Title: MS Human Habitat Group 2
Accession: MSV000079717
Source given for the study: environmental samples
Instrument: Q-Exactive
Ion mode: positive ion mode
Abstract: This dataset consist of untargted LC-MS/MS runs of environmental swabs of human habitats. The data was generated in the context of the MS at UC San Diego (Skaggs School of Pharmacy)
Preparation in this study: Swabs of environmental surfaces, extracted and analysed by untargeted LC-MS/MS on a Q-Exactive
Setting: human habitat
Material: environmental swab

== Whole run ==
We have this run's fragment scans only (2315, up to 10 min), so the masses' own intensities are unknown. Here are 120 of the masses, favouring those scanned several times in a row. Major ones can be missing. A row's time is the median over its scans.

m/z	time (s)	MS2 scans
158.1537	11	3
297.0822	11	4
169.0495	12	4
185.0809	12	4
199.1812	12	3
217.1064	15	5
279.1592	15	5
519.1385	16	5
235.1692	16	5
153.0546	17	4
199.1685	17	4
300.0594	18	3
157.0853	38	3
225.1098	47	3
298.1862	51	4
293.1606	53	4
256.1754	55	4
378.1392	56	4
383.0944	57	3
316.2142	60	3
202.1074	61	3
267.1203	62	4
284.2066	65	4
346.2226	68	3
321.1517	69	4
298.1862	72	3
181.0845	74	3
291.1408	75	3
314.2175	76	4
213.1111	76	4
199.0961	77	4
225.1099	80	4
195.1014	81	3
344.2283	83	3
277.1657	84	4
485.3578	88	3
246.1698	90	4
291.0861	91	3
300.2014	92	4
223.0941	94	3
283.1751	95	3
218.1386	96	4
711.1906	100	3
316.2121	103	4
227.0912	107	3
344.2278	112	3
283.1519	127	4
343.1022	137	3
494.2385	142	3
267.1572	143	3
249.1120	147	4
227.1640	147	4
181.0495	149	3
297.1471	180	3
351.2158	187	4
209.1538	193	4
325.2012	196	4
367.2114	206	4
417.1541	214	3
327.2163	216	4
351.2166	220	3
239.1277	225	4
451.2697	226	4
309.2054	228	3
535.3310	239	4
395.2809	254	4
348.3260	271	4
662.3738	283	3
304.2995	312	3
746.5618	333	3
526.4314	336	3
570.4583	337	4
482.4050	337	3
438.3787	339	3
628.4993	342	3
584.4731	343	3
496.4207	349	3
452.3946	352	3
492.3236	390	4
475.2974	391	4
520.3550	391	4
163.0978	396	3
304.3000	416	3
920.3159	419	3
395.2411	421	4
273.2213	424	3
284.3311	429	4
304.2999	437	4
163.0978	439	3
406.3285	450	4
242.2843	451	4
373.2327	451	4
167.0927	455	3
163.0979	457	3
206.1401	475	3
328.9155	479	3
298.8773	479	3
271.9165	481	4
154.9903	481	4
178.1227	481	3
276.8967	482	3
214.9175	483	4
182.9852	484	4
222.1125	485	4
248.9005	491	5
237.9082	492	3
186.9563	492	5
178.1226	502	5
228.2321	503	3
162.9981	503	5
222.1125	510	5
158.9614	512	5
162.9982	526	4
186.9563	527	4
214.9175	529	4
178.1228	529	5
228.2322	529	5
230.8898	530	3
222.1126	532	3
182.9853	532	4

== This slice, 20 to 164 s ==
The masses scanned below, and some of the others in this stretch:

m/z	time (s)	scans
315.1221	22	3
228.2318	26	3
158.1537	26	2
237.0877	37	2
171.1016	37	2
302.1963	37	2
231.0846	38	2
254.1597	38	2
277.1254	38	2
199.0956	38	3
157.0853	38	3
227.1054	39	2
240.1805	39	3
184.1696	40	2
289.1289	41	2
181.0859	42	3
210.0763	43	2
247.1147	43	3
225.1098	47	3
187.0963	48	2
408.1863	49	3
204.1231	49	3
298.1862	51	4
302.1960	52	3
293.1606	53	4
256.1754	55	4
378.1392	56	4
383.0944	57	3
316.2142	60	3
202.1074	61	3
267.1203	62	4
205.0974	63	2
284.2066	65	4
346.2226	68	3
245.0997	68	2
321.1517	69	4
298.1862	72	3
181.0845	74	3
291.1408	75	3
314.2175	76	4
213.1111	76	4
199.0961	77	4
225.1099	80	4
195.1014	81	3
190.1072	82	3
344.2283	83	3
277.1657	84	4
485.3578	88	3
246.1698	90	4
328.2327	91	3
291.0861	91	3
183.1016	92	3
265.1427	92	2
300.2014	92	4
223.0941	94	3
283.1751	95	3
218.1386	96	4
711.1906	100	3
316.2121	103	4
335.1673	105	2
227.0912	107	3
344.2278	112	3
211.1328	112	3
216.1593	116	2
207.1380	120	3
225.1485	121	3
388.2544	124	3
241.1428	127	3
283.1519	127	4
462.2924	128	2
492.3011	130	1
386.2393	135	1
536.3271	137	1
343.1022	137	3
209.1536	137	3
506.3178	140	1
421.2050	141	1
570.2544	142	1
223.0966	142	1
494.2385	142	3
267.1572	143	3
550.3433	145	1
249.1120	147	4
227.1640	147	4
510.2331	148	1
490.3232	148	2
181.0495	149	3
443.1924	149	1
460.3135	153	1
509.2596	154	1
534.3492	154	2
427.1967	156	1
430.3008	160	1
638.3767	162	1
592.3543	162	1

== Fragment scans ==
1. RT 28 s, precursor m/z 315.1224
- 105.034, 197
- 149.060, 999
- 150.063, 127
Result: Likely Diethylene glycol dibenzoate, O=C(OCCOCCOC(=O)c1ccccc1)c1ccccc1 or a close isomer (C18H18O5, [M+H]+).
Ranked candidates for C18H18O5 [M+H]+:
- Diethylene glycol dibenzoate, O=C(OCCOCCOC(=O)c1ccccc1)c1ccccc1 42%
- none of these 58%
Peak formulas, by exact mass:
- 105.034 = C7H5O+
- 149.060 = C9H9O2+ (C9H10O3 lost)

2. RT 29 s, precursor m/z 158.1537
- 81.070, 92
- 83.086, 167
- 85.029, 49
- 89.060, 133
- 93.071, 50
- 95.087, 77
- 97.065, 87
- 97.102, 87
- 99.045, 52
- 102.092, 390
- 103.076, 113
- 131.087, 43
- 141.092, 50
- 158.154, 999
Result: C9H20NO+; most likely C9H19NO as [M+H]+. No structure assigned.
Peak formulas, by exact mass:
- 81.070 = C6H9+
- 83.086 = C6H11+ (C3H9NO lost)
- 97.102 = C7H13+ (C2H7NO lost)
- 102.092 = C5H12NO+ (C4H8 lost)
- 158.154 = C9H20NO+ precursor

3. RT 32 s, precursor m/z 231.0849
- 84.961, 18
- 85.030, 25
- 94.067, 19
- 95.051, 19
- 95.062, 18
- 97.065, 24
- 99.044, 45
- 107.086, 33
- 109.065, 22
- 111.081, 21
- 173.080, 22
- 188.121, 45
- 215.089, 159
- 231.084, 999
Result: Best ion formula, uncertain: C8H16NaO6+. The call may need more than this one scan.

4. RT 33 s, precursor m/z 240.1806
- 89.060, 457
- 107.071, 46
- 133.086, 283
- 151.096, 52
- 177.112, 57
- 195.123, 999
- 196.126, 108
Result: Likely 3,6,9,12-Tetraoxatetradecan-1-ol, CCOCCOCCOCCOCCO (C10H22O5, [M+NH4]+). Likely class: Organooxygen compounds.
Ranked candidates for C10H22O5 [M+NH4]+:
- 3,6,9,12-Tetraoxatetradecan-1-ol, CCOCCOCCOCCOCCO 73%
- none of these 27%
Peak formulas, by exact mass:
- 89.060 = C4H9O2+
- 107.071 = C4H11O3+ (piece *OCCOCCO)
- 151.096 = C6H15O4+ (piece *OCCOCCOCCO)
- 177.112 = C8H17O4+
- 195.123 = C8H19O5+ (C2H7N lost)

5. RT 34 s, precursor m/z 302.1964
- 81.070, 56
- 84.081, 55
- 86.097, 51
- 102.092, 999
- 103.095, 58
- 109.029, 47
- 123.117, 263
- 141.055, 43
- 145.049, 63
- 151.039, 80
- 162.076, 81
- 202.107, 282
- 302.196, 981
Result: Tentatively CC1(C)CC(OC(=O)CCC(=O)O)CC(C)(C)N1CCO or a related isomer (C15H27NO5, [M+H]+).
Peak formulas, by exact mass:
- 81.070 = C6H9+
- 84.081 = C5H10N+
- 86.097 = C5H12N+
- 102.092 = C5H12NO+
- 109.029 = C6H5O2+
- 123.117 = C9H15+ (C6H13NO5 lost)
- 141.055 = C7H9O3+ (C8H19NO2 lost)
- 145.049 = C6H9O4+ (C9H19NO lost)
- 151.039 = C8H7O3+
- 162.076 = C6H12NO4+ (C9H16O lost)
- 202.107 = C9H16NO4+ (C6H12O lost)
- 302.196 = C15H28NO5+ precursor

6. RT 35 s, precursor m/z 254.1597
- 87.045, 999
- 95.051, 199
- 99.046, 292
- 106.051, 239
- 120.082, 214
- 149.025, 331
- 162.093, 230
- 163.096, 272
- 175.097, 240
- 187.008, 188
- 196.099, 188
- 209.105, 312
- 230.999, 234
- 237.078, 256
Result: Ion formula C10H24NO6+; adduct and structure open. A better scan would help confirm this.

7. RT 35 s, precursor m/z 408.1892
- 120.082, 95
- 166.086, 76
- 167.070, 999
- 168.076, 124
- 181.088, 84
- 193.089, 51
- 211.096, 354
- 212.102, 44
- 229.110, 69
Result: Tentatively COc1cc(CC(O)CO)cc(OC)c1OC1OC(CO)C(O)C(O)C1O or a related isomer (C17H26O10, [M+NH4]+).
Peak formulas, by exact mass:
- 166.086 = C9H12NO2+
- 167.070 = C9H11O3+
- 211.096 = C11H15O4+ (C6H15NO6 lost)

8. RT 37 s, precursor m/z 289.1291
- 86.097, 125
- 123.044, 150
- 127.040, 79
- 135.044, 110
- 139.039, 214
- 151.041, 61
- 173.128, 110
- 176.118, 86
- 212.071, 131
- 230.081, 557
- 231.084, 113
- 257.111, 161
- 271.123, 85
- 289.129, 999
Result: C14H17N4O3+; most likely C14H16N4O3 as [M+H]+. No structure assigned.
Peak formulas, by exact mass:
- 86.097 = C5H12N+
- 123.044 = C7H7O2+ (C7H10N4O lost)
- 135.044 = C8H7O2+ (C6H10N4O lost)
- 139.039 = C7H7O3+ (C7H10N4 lost)
- 176.118 = C10H14N3+ (C4H3NO3 lost)
- 212.071 = C13H10NO2+ (CH7N3O lost)
- 230.081 = C13H12NO3+ (CH5N3 lost)
- 289.129 = C14H17N4O3+ precursor

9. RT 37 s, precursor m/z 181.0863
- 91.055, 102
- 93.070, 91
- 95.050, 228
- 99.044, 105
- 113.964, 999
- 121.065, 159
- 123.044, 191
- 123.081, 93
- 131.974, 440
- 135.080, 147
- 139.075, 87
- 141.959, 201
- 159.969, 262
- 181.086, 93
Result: Best ion formula, uncertain: C10H13O3+. Some main peaks are unassigned, so the spectrum may be mixed.

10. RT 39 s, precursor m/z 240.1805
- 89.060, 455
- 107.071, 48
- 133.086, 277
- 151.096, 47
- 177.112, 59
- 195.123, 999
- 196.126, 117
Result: Likely 3,6,9,12-Tetraoxatetradecan-1-ol, CCOCCOCCOCCOCCO (C10H22O5, [M+NH4]+). Likely class: Organooxygen compounds.
Ranked candidates for C10H22O5 [M+NH4]+:
- 3,6,9,12-Tetraoxatetradecan-1-ol, CCOCCOCCOCCOCCO 73%
- none of these 27%
Peak formulas, by exact mass:
- 89.060 = C4H9O2+
- 107.071 = C4H11O3+ (piece *OCCOCCO)
- 151.096 = C6H15O4+ (piece *OCCOCCOCCO)
- 177.112 = C8H17O4+
- 195.123 = C8H19O5+ (C2H7N lost)

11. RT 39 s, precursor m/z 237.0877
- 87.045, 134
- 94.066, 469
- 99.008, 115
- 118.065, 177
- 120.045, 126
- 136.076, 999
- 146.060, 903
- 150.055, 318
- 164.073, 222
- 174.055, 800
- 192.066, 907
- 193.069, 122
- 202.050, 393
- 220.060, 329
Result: Reads as calcium adduct ion (CaC7H19NO5+).

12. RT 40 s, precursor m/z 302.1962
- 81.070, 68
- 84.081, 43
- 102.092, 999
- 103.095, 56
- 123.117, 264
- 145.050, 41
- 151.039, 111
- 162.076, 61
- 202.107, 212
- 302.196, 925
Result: Best ion formula, uncertain: C15H28NO5+.
Ranked candidates for C15H27NO5 [M+H]+:
- CC1(C)CC(O)CC(C)(C)N1CCOC(=O)CCC(=O)O 41%
- CC1(C)CC(OC(=O)CCC(=O)O)CC(C)(C)N1CCO 8%
- none of these 51%
Peak formulas, by exact mass:
- 81.070 = C6H9+
- 84.081 = C5H10N+
- 102.092 = C5H12NO+
- 123.117 = C9H15+ (C6H13NO5 lost)
- 145.050 = C6H9O4+ (C9H19NO lost)
- 151.039 = C8H7O3+
- 162.076 = C6H12NO4+ (C9H16O lost)
- 202.107 = C9H16NO4+ (C6H12O lost)
- 302.196 = C15H28NO5+ precursor

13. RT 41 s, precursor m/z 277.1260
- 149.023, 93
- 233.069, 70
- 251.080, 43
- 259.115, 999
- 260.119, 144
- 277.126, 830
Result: Mass differences fit H2O to 259.115. Tentative formulas, best first: C16H21O2S+ 0.08. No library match.

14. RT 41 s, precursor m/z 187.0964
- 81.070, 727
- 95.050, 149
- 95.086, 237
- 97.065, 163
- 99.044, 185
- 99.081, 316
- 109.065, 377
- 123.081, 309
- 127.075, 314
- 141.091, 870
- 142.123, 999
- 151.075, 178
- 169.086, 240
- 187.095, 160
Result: Mass differences fit H2O to 169.086, CH2O2 to 141.091, C2H4O2 to 127.075, CH2O2 + H2O to 123.081. Low-mass fragments fit 127.075 C7H11O2+, 123.081 C8H11O+, 109.065 C7H9O+, 99.081 C6H11O+, 99.044 C5H7O2+, 97.065 C6H9O+, 95.086 C7H11+, 95.050 C6H7O+, 81.070 C6H9+. No confident formula. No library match.

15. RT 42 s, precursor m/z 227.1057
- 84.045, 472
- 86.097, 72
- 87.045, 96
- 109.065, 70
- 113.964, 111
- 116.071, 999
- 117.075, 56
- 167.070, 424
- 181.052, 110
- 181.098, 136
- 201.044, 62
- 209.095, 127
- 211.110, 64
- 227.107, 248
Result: Best ion formula, uncertain: C15H15O2+. The call may need more than this one scan. Some main peaks are unassigned, so the spectrum may be mixed.

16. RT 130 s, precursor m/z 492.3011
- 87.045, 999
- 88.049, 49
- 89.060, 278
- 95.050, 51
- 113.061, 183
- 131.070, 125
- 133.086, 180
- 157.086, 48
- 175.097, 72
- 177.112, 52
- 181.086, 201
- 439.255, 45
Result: Tentatively OCCOCCOCCOCCOCCOOCCOCCOCCOCCOCCO or a related isomer (C20H42O12, [M+NH4]+). Likely class: Organooxygen compounds.
Ranked candidates for C20H42O12 [M+NH4]+:
- OCCOCCOCCOCCOCCOOCCOCCOCCOCCOCCO 20%
- none of these 80%
Peak formulas, by exact mass:
- 87.045 = C4H7O2+
- 89.060 = C4H9O2+
- 95.050 = C6H7O+
- 131.070 = C6H11O3+
- 157.086 = C8H13O3+
- 175.097 = C8H15O4+
- 177.112 = C8H17O4+
- 181.086 = C10H13O3+
- 439.255 = C20H39O10+ (2 H2O + NH3 lost)

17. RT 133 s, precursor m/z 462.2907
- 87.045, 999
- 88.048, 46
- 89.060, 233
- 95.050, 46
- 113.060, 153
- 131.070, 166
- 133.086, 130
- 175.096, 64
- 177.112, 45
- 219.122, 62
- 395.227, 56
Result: C19H44NO11+; most likely C19H40O11 as [M+NH4]+. No structure assigned. Likely class: Organooxygen compounds.
Ranked candidates for C19H40O11 [M+NH4]+:
- COC(O)COCCOCCOCCOCCOCCOCCOCCOCCO 18%
- OCCOCCOCCOCCOCCOCCOCCOCCOCCOCO 5%
- none of these 77%
Peak formulas, by exact mass:
- 87.045 = C4H7O2+
- 89.060 = C4H9O2+
- 95.050 = C6H7O+
- 113.060 = C6H9O2+
- 131.070 = C6H11O3+
- 175.096 = C8H15O4+
- 177.112 = C8H17O4+
- 219.122 = C10H19O5+
- 395.227 = C18H35O9+

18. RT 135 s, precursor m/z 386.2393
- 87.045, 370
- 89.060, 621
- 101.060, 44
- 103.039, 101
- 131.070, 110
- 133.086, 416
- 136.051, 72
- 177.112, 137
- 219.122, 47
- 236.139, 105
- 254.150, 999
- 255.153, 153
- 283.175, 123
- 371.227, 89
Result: Low-mass fragments fit 103.039 C4H7O3+, 89.060 C4H9O2+, 87.045 C4H7O2+. Possible markers: 89.060 (polyethylene glycol unit). No confident formula. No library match.

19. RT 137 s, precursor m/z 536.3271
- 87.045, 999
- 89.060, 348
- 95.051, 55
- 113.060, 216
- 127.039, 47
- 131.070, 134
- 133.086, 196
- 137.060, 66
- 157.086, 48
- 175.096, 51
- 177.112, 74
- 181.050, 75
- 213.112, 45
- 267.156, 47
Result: C22H50NO13+; most likely C22H46O13 as [M+NH4]+. No structure assigned.
Peak formulas, by exact mass:
- 87.045 = C4H7O2+
- 89.060 = C4H9O2+
- 113.060 = C6H9O2+
- 127.039 = C6H7O3+
- 131.070 = C6H11O3+
- 137.060 = C8H9O2+
- 157.086 = C8H13O3+
- 175.096 = C8H15O4+
- 177.112 = C8H17O4+
- 181.050 = C9H9O4+
- 213.112 = C11H17O4+

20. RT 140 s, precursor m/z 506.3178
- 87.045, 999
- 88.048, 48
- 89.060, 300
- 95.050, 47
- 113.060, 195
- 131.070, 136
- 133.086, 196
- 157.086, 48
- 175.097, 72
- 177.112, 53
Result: Best ion formula, uncertain: C21H48NO12+. Likely class: Organooxygen compounds.
Ranked candidates for C21H44O12 [M+NH4]+:
- OCCOCCOCC(COCCOCCO)(COCCOCCO)COCCOCCO 10%
- COC(O)COCCOCCOCCOCCOCCOCCOCCOCCOCCO 5%
- none of these 85%
Peak formulas, by exact mass:
- 87.045 = C4H7O2+
- 89.060 = C4H9O2+
- 95.050 = C6H7O+
- 113.060 = C6H9O2+
- 131.070 = C6H11O3+
- 157.086 = C8H13O3+
- 175.097 = C8H15O4+
- 177.112 = C8H17O4+

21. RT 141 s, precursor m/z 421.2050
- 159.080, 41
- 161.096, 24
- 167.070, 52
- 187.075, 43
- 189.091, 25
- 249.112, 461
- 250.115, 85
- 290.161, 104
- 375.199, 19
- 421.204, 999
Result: Best ion formula, uncertain: C17H34NaO10+. This ion alone may not settle the call.
Peak formulas, by exact mass:
- 159.080 = C11H11O+
- 161.096 = C11H13O+
- 167.070 = C9H11O3+
- 187.075 = C12H11O2+
- 189.091 = C12H13O2+
- 249.112 = C14H17O4+
- 375.199 = C16H32NaO8+ (CH2O2 lost)
- 421.204 = C17H34NaO10+ precursor

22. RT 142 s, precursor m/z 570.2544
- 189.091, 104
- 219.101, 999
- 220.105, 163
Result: Tentatively 5'-Methoxyisolariciresinol 3alpha-O-beta-glucopyranoside, COc1cc2c(cc1O)C(c1cc(OC)c(O)c(OC)c1)C(COC1OC(CO)C(O)C(O)C1O)C(CO)C2 or a related isomer (C27H36O12, [M+NH4]+). Likely class: Lignan glycosides.
Ranked candidates for C27H36O12 [M+NH4]+:
- 5'-Methoxyisolariciresinol 3alpha-O-beta-glucopyranoside, COc1cc2c(cc1O)C(c1cc(OC)c(O)c(OC)c1)C(COC1OC(CO)C(O)C(O)C1O)C(CO)C2 18%
- Lyoniside, COc1cc(C2c3c(cc(OC)c(O)c3OC)CC(CO)C2COC2OCC(O)C(O)C2O)cc(OC)c1O 13%
- none of these 69%
Peak formulas, by exact mass:
- 189.091 = C12H13O2+
- 219.101 = C13H15O3+

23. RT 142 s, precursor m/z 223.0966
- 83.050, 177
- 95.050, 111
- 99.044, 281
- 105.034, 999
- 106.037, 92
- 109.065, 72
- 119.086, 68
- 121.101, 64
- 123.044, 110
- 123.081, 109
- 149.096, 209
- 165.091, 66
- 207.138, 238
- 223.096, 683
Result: Ion formula C12H15O4+; adduct and structure open. A better scan would help confirm this.
Peak formulas, by exact mass:
- 83.050 = C5H7O+ (C7H8O3 lost)
- 95.050 = C6H7O+ (C6H8O3 lost)
- 99.044 = C5H7O2+ (C7H8O2 lost)
- 105.034 = C7H5O+ (C5H10O3 lost)
- 109.065 = C7H9O+ (C5H6O3 lost)
- 119.086 = C9H11+ (C3H4O4 lost)
- 121.101 = C9H13+ (C3H2O4 lost)
- 123.044 = C7H7O2+ (C5H8O2 lost)
- 123.081 = C8H11O+ (C4H4O3 lost)
- 149.096 = C10H13O+ (C2H2O3 lost)
- 165.091 = C10H13O2+ (C2H2O2 lost)
- 223.096 = C12H15O4+ precursor

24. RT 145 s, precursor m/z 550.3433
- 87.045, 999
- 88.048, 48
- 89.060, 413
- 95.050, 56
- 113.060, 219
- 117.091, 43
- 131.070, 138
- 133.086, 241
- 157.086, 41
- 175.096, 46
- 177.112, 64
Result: C23H52NO13+; most likely C23H48O13 as [M+NH4]+. No structure assigned.
Ranked candidates for C23H48O13 [M+NH4]+:
- COC(O)COCCOCCOCCOCCOCCOCCOCCOCCOCCOCCO 18%
- OCCOCCOCCOCC(COCCOCCO)(COCCOCCO)COCCOCCO 4%
- none of these 78%
Peak formulas, by exact mass:
- 87.045 = C4H7O2+
- 89.060 = C4H9O2+
- 95.050 = C6H7O+
- 113.060 = C6H9O2+
- 117.091 = C6H13O2+
- 131.070 = C6H11O3+
- 157.086 = C8H13O3+
- 175.096 = C8H15O4+
- 177.112 = C8H17O4+

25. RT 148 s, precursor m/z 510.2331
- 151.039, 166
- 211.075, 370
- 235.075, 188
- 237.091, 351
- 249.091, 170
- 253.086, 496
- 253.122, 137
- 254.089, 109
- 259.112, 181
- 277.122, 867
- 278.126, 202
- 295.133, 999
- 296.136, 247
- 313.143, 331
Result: C25H36NO10+; most likely C25H32O10 as [M+NH4]+. No structure assigned.
Peak formulas, by exact mass:
- 151.039 = C8H7O3+
- 211.075 = C14H11O2+
- 235.075 = C16H11O2+
- 237.091 = C16H13O2+
- 249.091 = C17H13O2+
- 253.086 = C16H13O3+
- 253.122 = C17H17O2+
- 259.112 = C19H15O+
- 277.122 = C19H17O2+
- 313.143 = C19H21O4+ (C6H15NO6 lost)

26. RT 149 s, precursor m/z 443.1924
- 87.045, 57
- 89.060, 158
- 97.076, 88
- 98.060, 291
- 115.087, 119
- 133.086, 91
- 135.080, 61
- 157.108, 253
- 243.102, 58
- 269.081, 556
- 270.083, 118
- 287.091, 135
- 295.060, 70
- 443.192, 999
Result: Tentative formulas, best first: C22H27N4O6+ 0.72. If right, neutral C22H26N4O6, [M+H]+. Under C22H27N4O6+: fragment formulas: 295.060 C17H11O5+, 287.091 C16H15O5+, 269.081 C16H13O4+, 243.102 C15H15O3+, 157.108 C6H13N4O+, 135.080 C9H11O+, 115.087 C5H11N2O+, 98.060 C5H8NO+, 97.076 C5H9N2+, 87.045 C4H7O2+. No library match.

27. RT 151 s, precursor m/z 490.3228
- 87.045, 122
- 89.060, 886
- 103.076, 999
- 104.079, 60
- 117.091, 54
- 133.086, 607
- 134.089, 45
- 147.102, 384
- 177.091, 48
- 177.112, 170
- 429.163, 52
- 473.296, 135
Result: Likely COCCOCCOCCOCCOCCOCCOCCOCCOCCOCCO (C21H44O11, [M+NH4]+). Likely class: Organooxygen compounds.
Ranked candidates for C21H44O11 [M+NH4]+:
- COCCOCCOCCOCCOCCOCCOCCOCCOCCOCCO 75%
- none of these 25%
Peak formulas, by exact mass:
- 87.045 = C4H7O2+
- 89.060 = C4H9O2+
- 103.076 = C5H11O2+ (piece *CCOCCOC)
- 117.091 = C6H13O2+
- 147.102 = C7H15O3+ (piece *CCOCCOCCOC)
- 177.091 = C11H13O2+
- 177.112 = C8H17O4+
- 473.296 = C21H45O11+ (NH3 lost)

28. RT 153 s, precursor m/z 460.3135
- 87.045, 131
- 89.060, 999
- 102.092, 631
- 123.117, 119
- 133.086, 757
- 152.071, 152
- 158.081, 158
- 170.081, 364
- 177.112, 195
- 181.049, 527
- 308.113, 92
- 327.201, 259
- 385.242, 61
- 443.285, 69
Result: Low-mass fragments fit 123.117 C9H15+, 102.092 C5H12NO+, 89.060 C4H9O2+, 87.045 C4H7O2+. Possible markers: 89.060 (polyethylene glycol unit). No confident formula. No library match.

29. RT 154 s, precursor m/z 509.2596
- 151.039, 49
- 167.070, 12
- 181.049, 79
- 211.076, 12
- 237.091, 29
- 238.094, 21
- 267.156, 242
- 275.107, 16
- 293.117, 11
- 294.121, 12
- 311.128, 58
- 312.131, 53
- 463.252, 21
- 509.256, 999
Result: C21H42NaO12+; most likely C21H42O12 as [M+Na]+. No structure assigned. This ion alone may not settle the call.
Peak formulas, by exact mass:
- 151.039 = C8H7O3+
- 167.070 = C9H11O3+
- 181.049 = C9H9O4+
- 211.076 = C14H11O2+
- 237.091 = C16H13O2+
- 267.156 = C13H24NaO4+
- 463.252 = C20H40NaO10+ (CH2O2 lost)
- 509.256 = C21H42NaO12+ precursor

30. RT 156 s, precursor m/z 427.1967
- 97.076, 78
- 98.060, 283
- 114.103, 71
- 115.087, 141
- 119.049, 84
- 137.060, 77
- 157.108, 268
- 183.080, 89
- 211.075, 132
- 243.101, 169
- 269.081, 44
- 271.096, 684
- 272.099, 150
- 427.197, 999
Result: Tentative formulas, best first: C22H27N4O5+ 0.57. If right, neutral C22H26N4O5, [M+H]+. Under C22H27N4O5+: fragments: 271.096 C16H15O4+, 269.081 C16H13O4+, 243.101 C15H15O3+, 211.075 C14H11O2+, 183.080 C13H11O+, 157.108 C6H13N4O+, 137.060 C8H9O2+, 119.049 C8H7O+, 115.087 C5H11N2O+, 114.103 C5H12N3+, 98.060 C5H8NO+, 97.076 C5H9N2+. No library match.

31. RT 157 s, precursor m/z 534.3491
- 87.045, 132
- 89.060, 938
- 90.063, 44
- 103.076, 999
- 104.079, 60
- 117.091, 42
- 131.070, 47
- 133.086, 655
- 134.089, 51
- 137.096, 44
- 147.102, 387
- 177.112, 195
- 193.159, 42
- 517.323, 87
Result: Likely COCCOCCOCCOCCOCCOCCOCCOCCOCCOCCOCCO (C23H48O12, [M+NH4]+). Likely class: Organooxygen compounds.
Ranked candidates for C23H48O12 [M+NH4]+:
- COCCOCCOCCOCCOCCOCCOCCOCCOCCOCCOCCO 76%
- none of these 24%
Peak formulas, by exact mass:
- 87.045 = C4H7O2+
- 89.060 = C4H9O2+
- 103.076 = C5H11O2+ (piece *CCOCCOC)
- 117.091 = C6H13O2+
- 131.070 = C6H11O3+
- 137.096 = C9H13O+
- 147.102 = C7H15O3+ (piece *CCOCCOCCOC)
- 177.112 = C8H17O4+
- 193.159 = C13H21O+
- 517.323 = C23H49O12+ (NH3 lost)

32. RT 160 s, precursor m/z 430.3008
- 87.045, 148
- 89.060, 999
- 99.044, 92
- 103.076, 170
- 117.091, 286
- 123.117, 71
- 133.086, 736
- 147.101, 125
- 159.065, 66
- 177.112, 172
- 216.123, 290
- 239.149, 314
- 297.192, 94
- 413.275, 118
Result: Best ion formula, uncertain: C19H44NO9+. Likely class: Organooxygen compounds.
Peak formulas, by exact mass:
- 87.045 = C4H7O2+
- 89.060 = C4H9O2+
- 99.044 = C5H7O2+
- 103.076 = C5H11O2+
- 117.091 = C6H13O2+
- 123.117 = C9H15+
- 147.101 = C7H15O3+
- 159.065 = C7H11O4+
- 177.112 = C8H17O4+
- 216.123 = C10H18NO4+
- 239.149 = C10H23O6+ (C9H21NO3 lost)
- 297.192 = C13H29O7+ (C6H15NO2 lost)
- 413.275 = C19H41O9+ (NH3 lost)

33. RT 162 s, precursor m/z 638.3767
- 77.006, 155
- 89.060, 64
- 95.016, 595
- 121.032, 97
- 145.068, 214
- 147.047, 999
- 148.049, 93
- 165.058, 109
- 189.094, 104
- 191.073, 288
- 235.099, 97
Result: Best ion formula, uncertain: C27H58NO15+. What was isolated is the M+2 isotope of that ion.

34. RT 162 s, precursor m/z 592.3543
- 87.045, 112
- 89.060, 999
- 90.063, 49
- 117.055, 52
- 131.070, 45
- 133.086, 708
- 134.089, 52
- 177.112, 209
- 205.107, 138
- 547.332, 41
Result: C25H54NO14+; most likely C25H50O14 as [M+NH4]+. No structure assigned. Likely class: Carboxylic acids and derivatives.
Ranked candidates for C25H50O14 [M+NH4]+:
- O=C(O)CCOCCOCCOCCOCCOCCOCCOCCOCCOCCOCCOCCO 13%
- O=COCCOCCOCCOCCOCCOCCOCCOCCOCCOCCOCCOCCO (in silico) 12%
- COC(=O)COCCOCCOCCOCCOCCOCCOCCOCCOCCOCCOCCO 9%
- none of these 66%
Peak formulas, by exact mass:
- 87.045 = C4H7O2+
- 89.060 = C4H9O2+
- 117.055 = C5H9O3+
- 131.070 = C6H11O3+
- 177.112 = C8H17O4+
- 205.107 = C9H17O5+
- 547.332 = C24H51O13+ (CH3NO lost)

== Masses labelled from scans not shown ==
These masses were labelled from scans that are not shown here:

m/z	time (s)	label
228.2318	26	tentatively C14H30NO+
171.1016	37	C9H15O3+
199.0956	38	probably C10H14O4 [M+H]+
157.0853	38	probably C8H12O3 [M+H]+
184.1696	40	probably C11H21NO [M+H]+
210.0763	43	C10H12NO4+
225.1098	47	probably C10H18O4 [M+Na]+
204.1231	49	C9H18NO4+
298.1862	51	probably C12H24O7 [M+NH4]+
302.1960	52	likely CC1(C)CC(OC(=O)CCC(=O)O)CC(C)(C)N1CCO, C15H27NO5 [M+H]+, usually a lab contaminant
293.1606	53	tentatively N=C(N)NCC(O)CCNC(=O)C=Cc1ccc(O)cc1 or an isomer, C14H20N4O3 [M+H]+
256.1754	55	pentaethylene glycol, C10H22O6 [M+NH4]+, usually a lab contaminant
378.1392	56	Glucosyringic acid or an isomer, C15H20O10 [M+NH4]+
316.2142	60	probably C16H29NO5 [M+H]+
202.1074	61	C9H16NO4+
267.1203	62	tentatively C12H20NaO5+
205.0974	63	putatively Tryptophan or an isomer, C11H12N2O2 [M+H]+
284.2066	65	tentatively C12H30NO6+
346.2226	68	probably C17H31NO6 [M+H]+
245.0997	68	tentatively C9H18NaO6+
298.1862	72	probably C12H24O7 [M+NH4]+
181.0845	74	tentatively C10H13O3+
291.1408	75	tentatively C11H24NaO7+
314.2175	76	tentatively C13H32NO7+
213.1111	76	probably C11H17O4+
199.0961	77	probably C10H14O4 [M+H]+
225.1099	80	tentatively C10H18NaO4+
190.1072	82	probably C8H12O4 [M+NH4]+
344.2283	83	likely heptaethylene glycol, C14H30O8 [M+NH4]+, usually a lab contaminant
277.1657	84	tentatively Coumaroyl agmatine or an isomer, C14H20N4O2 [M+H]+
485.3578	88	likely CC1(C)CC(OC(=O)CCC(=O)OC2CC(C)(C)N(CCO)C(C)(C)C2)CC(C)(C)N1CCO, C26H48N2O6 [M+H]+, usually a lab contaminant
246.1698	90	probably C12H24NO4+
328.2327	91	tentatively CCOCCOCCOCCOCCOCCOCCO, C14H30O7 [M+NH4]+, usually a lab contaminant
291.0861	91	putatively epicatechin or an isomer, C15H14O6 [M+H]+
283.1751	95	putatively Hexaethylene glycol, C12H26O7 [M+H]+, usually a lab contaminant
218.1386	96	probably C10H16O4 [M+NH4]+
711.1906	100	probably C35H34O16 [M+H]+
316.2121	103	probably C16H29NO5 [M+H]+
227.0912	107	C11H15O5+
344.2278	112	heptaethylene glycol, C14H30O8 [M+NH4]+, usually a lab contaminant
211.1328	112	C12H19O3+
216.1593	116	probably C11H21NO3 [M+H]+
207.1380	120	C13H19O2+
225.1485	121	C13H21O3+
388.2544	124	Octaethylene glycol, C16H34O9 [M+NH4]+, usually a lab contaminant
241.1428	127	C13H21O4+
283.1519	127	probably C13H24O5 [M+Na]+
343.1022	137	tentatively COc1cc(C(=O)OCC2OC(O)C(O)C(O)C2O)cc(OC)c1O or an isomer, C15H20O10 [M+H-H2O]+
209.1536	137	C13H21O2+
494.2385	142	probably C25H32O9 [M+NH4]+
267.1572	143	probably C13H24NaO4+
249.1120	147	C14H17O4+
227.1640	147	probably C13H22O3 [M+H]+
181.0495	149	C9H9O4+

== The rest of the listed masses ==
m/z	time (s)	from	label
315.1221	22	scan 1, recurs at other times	likely Diethylene glycol dibenzoate or an isomer, C18H18O5 [M+H]+, usually a lab contaminant (perhaps background, or a peak's tail)
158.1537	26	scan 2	probably C9H19NO [M+H]+
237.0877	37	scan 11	probably a calcium adduct ion
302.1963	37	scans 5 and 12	tentatively CC1(C)CC(OC(=O)CCC(=O)O)CC(C)(C)N1CCO or an isomer, C15H27NO5 [M+H]+, usually a lab contaminant
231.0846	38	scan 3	tentatively C8H16NaO6+
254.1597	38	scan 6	probably C10H24NO6+
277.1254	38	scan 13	unassigned
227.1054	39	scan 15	tentatively C15H15O2+ (the spectrum may be mixed)
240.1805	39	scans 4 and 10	likely 3,6,9,12-Tetraoxatetradecan-1-ol, C10H22O5 [M+NH4]+, usually a lab contaminant
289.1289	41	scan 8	probably C14H16N4O3 [M+H]+
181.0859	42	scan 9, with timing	probably [M+H-H2O]+ of the molecule that gives 199.0956 (C10H14O4)
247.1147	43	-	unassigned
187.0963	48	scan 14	unassigned
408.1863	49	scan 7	tentatively COc1cc(CC(O)CO)cc(OC)c1OC1OC(CO)C(O)C(O)C1O or an isomer, C17H26O10 [M+NH4]+
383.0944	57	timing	probably [M+Na]+ of the molecule that gives 378.1392 (Glucosyringic acid or an isomer)
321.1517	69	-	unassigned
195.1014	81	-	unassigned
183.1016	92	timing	probably [M+H-H2O]+ of the molecule that gives 218.1386 (C10H16O4)
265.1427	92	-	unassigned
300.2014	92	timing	probably [M+NH4]+ of the molecule that gives 283.1751 (putatively Hexaethylene glycol), usually a lab contaminant
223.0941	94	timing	probably [M+Na]+ of the molecule that gives 218.1386 (C10H16O4)
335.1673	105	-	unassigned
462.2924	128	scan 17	probably C19H40O11 [M+NH4]+, in a PEG-type series, so probably a contaminant
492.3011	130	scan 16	tentatively OCCOCCOCCOCCOCCOOCCOCCOCCOCCOCCO or an isomer, C20H42O12 [M+NH4]+, usually a lab contaminant
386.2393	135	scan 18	unassigned
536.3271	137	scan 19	probably C22H46O13 [M+NH4]+
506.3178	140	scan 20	tentatively C21H48NO12+, in a PEG-type series, so probably a contaminant
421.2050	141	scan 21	tentatively C17H34NaO10+
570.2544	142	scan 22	tentatively 5'-Methoxyisolariciresinol 3alpha-O-beta-glucopyranoside or an isomer, C27H36O12 [M+NH4]+
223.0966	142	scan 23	probably C12H15O4+
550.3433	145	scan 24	probably C23H48O13 [M+NH4]+, in a PEG-type series, so probably a contaminant
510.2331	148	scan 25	probably C25H32O10 [M+NH4]+
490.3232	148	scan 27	likely COCCOCCOCCOCCOCCOCCOCCOCCOCCOCCO, C21H44O11 [M+NH4]+, usually a lab contaminant
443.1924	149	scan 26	unassigned
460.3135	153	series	likely a PEG-type polymer or detergent, in a series with steps of C2H4O
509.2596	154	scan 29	probably C21H42O12 [M+Na]+
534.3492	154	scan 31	likely COCCOCCOCCOCCOCCOCCOCCOCCOCCOCCOCCO, C23H48O12 [M+NH4]+, usually a lab contaminant
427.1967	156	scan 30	unassigned
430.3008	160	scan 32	tentatively C19H44NO9+
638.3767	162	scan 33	perhaps an isotope peak of C27H58NO15+
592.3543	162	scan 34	probably C25H50O14 [M+NH4]+, in a PEG-type series, so probably a contaminant

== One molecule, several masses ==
- At 38 s, 2 masses probably come from one molecule, C10H14O4: 199.0956 [M+H]+ and 181.0859 [M+H-H2O]+.
- At 56 s, 2 masses probably come from one molecule, Glucosyringic acid or an isomer (C15H20O10): 378.1392 [M+NH4]+ and 383.0944 [M+Na]+.
- At 95 s, 2 masses probably come from one molecule, putatively Hexaethylene glycol (C12H26O7), usually a lab contaminant: 283.1751 [M+H]+ and 300.2014 [M+NH4]+.
- At 96 s, 3 masses probably come from one molecule, C10H16O4: 218.1386 [M+NH4]+, 223.0941 [M+Na]+ and 183.1016 [M+H-H2O]+.